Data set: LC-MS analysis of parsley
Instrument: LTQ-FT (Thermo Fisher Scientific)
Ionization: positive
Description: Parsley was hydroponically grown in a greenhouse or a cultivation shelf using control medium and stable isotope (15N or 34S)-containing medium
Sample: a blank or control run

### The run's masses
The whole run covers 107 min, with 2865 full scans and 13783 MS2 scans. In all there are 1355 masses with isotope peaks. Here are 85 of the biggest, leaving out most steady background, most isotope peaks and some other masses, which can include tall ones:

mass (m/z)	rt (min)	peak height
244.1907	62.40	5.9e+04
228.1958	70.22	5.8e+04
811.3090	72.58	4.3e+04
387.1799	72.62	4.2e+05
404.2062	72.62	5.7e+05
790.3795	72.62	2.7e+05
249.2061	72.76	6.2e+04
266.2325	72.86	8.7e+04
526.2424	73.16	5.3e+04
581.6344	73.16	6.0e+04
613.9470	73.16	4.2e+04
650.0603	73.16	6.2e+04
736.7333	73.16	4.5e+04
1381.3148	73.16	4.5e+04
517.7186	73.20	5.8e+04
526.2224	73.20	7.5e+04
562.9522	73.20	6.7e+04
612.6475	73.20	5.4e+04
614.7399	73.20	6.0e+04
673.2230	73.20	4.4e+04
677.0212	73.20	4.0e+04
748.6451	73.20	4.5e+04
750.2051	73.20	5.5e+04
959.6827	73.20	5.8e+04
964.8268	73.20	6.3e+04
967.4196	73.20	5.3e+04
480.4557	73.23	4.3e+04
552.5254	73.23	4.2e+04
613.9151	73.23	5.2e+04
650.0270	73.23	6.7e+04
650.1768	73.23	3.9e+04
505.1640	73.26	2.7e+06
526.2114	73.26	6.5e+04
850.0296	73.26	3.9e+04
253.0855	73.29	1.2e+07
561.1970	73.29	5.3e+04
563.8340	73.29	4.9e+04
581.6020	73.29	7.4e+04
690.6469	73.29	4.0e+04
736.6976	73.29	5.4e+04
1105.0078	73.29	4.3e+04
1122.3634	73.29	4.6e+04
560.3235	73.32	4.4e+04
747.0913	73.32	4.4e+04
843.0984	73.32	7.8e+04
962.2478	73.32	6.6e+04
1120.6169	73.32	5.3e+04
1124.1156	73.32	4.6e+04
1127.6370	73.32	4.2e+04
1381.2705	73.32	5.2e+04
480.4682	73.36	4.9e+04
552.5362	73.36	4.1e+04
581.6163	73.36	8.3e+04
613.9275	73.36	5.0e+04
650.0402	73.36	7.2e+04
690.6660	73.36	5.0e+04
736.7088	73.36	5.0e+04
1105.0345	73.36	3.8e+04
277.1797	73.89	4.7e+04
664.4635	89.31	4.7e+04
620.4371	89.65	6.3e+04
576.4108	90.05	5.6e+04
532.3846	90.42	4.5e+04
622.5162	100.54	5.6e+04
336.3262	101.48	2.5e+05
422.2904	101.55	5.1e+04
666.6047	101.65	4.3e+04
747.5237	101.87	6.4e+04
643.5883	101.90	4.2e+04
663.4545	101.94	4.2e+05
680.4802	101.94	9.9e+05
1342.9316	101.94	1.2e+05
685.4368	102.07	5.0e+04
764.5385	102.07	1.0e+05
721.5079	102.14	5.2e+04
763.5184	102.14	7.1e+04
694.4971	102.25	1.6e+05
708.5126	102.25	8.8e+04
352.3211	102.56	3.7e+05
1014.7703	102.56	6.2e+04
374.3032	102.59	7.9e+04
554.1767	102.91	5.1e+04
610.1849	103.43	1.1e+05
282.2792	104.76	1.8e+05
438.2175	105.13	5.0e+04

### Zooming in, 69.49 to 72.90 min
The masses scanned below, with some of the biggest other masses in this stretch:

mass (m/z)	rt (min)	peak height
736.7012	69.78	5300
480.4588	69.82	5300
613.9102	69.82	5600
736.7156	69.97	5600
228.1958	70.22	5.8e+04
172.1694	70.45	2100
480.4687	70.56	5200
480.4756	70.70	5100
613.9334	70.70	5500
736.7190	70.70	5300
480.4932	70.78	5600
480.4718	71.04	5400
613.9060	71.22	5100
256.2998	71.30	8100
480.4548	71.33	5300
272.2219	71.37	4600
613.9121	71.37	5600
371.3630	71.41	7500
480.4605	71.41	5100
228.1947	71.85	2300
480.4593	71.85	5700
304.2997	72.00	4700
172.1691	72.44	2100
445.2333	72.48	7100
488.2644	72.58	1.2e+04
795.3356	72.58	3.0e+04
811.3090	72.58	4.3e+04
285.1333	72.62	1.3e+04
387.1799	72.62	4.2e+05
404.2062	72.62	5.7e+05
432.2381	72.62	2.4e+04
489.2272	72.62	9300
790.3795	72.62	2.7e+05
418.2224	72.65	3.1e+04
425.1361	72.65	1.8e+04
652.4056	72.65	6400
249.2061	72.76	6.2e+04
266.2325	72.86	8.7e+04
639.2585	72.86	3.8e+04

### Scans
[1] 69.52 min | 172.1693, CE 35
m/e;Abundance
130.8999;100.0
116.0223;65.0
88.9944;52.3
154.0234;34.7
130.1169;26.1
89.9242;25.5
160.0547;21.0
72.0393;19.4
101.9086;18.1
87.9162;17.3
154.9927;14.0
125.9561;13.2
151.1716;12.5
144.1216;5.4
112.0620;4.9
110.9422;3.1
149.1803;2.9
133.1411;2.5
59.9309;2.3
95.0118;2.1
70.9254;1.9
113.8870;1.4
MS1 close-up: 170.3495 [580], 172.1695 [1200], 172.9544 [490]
Tentative composition C10H22NO+. Much of the strong signal is not assigned to this ion.

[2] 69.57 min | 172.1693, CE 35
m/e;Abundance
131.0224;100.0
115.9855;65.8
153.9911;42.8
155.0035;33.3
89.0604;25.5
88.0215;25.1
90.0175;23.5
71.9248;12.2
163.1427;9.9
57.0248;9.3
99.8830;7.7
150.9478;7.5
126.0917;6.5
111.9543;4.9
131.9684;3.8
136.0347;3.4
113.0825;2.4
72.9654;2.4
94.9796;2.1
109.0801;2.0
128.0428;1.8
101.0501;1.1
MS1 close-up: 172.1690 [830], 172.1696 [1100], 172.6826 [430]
Tentative composition C10H22NO+. Much of the strong signal is not assigned to this ion. The spectrum may be mixed.

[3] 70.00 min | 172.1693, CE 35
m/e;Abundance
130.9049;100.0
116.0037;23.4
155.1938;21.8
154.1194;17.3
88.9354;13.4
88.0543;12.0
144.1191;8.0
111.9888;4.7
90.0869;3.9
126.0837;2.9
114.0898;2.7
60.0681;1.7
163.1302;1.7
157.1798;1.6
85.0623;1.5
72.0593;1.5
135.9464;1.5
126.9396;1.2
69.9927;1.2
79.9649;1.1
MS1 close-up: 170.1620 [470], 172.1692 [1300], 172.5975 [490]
Tentative composition C10H22NO+. This scan alone may not settle the call. Much of the strong signal is not assigned to this ion.

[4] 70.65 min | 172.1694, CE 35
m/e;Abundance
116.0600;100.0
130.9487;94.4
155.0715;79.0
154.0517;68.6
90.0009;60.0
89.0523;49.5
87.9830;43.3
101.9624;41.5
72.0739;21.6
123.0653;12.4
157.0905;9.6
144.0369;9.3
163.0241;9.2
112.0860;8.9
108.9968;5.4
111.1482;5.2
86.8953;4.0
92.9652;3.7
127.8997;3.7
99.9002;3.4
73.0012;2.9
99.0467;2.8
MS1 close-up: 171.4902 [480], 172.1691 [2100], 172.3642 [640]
Tentative composition C10H22NO+. Much of the strong signal is not assigned to this ion.

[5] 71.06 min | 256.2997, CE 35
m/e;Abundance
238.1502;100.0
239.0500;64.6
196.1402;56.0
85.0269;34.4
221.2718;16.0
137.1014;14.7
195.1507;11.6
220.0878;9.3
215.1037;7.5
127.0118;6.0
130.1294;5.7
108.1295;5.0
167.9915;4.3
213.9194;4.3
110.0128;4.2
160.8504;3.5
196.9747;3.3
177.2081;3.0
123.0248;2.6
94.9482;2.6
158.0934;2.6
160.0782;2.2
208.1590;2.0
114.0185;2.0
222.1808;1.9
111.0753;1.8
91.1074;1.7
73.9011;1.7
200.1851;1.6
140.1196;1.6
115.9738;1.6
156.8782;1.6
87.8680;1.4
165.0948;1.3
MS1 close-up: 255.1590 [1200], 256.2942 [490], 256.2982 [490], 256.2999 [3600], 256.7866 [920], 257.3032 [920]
Tentative composition C17H38N+. Much of the strong signal is not assigned to this ion.

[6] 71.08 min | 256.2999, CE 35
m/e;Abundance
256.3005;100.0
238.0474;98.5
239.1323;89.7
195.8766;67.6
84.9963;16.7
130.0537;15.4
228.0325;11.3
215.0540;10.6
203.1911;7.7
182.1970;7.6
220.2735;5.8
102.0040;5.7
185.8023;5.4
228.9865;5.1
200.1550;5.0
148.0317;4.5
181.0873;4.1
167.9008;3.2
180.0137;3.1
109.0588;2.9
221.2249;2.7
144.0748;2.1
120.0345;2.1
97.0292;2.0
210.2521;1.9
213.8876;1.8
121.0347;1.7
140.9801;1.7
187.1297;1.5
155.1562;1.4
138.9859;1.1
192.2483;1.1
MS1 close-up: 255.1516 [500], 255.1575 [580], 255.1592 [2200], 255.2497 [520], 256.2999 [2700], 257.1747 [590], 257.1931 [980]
Tentative composition C17H38N+. Much of the strong signal is not assigned to this ion.

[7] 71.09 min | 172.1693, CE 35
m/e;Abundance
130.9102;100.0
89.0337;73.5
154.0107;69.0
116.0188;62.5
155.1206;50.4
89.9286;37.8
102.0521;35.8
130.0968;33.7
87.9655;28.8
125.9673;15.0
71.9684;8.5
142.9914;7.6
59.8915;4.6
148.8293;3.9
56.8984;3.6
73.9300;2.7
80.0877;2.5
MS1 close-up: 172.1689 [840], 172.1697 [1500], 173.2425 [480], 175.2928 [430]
Tentative composition C10H22NO+. Much of the strong signal is not assigned to this ion.

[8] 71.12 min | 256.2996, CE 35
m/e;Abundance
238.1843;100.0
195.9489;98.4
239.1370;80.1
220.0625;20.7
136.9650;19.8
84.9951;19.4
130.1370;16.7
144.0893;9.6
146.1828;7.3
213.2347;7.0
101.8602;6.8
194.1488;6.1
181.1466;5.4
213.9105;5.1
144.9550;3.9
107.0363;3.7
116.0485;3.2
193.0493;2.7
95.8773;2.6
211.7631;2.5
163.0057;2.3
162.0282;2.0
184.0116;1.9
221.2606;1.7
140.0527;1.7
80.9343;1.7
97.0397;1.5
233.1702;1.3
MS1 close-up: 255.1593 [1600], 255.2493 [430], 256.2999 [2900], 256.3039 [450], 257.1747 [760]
Tentative composition C17H38N+. Much of the strong signal is not assigned to this ion.

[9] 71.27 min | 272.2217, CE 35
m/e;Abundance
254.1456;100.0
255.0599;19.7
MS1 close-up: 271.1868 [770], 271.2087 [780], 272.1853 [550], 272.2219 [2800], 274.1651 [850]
Tentative composition C15H30NO3+. Much of the strong signal is not assigned to this ion.

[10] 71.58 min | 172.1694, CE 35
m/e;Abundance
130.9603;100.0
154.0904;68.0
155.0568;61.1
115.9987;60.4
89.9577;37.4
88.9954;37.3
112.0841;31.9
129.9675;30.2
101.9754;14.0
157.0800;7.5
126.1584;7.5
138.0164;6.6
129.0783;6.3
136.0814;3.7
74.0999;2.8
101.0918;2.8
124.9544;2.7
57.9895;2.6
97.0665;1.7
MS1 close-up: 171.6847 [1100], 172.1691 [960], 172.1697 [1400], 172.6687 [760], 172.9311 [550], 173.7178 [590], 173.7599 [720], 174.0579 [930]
Tentative composition C10H22NO+. Much of the strong signal is not assigned to this ion. The spectrum may be mixed.

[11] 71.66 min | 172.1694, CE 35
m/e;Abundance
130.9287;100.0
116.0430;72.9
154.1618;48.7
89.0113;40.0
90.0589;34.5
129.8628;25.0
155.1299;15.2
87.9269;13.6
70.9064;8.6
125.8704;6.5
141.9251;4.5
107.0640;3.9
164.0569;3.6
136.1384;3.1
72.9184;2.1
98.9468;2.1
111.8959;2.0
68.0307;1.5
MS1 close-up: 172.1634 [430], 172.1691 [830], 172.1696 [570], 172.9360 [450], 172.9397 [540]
Tentative composition C10H22NO+. Much of the strong signal is not assigned to this ion. The spectrum may be mixed.

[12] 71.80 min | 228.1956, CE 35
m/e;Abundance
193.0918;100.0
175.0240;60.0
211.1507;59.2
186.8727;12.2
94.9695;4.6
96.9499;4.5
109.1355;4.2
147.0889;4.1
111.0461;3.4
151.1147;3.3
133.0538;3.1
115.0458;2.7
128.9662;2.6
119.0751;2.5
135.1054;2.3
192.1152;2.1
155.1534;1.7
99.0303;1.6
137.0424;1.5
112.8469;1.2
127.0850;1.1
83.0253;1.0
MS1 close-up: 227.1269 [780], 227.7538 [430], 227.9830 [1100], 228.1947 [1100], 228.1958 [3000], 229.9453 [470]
Tentative composition C13H26NO2+. Much of the strong signal is not assigned to this ion.

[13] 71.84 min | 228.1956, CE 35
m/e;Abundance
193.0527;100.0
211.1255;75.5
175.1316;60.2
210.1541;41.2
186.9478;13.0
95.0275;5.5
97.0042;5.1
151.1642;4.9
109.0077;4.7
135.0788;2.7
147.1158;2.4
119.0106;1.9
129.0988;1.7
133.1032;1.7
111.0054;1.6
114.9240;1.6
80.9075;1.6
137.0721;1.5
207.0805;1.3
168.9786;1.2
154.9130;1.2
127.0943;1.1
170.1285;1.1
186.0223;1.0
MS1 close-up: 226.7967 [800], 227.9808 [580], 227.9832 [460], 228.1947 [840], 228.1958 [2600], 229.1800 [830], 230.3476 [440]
Tentative composition C13H26NO2+. Much of the strong signal is not assigned to this ion.

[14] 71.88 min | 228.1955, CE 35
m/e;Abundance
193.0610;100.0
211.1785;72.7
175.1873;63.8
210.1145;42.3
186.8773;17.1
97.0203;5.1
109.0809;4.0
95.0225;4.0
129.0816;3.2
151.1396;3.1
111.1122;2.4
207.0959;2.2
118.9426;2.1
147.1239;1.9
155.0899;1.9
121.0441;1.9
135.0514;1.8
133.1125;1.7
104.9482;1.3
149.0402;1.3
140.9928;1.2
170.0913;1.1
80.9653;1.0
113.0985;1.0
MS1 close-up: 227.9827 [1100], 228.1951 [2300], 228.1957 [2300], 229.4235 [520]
Tentative composition C13H26NO2+. Much of the strong signal is not assigned to this ion. The spectrum may be mixed.

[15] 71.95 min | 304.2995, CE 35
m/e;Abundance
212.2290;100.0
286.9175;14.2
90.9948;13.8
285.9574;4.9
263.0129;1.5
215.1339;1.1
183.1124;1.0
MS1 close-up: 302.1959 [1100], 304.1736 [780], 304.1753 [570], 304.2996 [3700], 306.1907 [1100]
Tentative composition C21H38N+. Much of the strong signal is not assigned to this ion.

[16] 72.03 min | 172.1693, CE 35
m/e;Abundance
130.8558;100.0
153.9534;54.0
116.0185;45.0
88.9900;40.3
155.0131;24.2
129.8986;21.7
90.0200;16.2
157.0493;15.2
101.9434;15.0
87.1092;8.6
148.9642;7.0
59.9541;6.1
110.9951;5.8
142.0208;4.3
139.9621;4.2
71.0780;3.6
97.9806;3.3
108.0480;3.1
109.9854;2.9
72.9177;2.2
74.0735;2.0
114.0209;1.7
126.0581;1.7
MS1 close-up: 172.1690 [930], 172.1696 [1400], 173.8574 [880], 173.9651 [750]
Tentative composition C10H22NO+. Much of the strong signal is not assigned to this ion.

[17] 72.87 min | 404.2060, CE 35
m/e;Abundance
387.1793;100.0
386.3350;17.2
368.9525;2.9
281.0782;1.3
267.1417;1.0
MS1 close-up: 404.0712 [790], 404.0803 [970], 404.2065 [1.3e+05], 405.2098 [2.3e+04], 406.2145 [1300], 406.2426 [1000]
Tentative composition C22H30NO6+.
Chance of each structure for C22H26O6 [M+NH4]+: Schisanhenol B, COc1cc2c(c(O)c1OC)-c1c(cc3c(c1OC)OCO3)CC(C)C(C)C2 0.14; something else 0.86
Peaks: 387.1793: C22H27O6+ (loss of NH3)

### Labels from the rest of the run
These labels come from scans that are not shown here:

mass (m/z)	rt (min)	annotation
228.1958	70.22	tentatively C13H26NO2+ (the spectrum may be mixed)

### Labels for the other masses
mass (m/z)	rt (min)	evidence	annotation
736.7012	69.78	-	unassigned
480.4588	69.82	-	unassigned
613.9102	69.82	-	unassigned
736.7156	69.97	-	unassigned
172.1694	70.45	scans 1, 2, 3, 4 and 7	tentatively C10H22NO+ (the spectrum may be mixed)
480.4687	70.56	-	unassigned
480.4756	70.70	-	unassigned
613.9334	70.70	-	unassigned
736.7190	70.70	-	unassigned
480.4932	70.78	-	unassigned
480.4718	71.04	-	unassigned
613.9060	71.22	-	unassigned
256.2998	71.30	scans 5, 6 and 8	tentatively C17H38N+ (the spectrum may be mixed)
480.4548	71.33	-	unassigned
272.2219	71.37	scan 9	tentatively C15H30NO3+ (the spectrum may be mixed)
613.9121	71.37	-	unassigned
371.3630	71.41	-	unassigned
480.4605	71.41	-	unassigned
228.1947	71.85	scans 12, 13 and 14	tentatively C13H26NO2+ (the spectrum may be mixed)
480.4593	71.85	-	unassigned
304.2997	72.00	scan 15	tentatively C21H38N+ (the spectrum may be mixed)
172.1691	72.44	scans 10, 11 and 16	tentatively C10H22NO+ (the spectrum may be mixed)
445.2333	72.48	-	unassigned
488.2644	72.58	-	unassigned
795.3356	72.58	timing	probably [2M+Na]+ of the molecule that gives 404.2062 (tentatively C22H26O6)
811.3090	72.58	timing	probably [2M+K]+ of the molecule that gives 404.2062 (tentatively C22H26O6)
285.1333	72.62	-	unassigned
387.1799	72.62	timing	probably [M+H]+ of the molecule that gives 404.2062 (tentatively C22H26O6)
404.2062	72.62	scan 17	tentatively C22H30NO6+, which with 387.1799, 425.1361, 795.3356, 790.3795 and 811.3090 fits [M+NH4]+ of C22H26O6
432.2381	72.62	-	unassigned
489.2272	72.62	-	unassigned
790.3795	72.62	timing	probably [2M+NH4]+ of the molecule that gives 404.2062 (tentatively C22H26O6)
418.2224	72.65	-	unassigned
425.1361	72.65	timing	probably [M+K]+ of the molecule that gives 404.2062 (tentatively C22H26O6)
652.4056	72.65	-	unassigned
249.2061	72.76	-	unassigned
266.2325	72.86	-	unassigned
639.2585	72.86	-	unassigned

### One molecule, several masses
- At 72.62 min, 6 masses probably come from one molecule, C22H26O6: 404.2062 [M+NH4]+, 387.1799 [M+H]+, 425.1361 [M+K]+, 795.3356 [2M+Na]+, 790.3795 [2M+NH4]+ and 811.3090 [2M+K]+.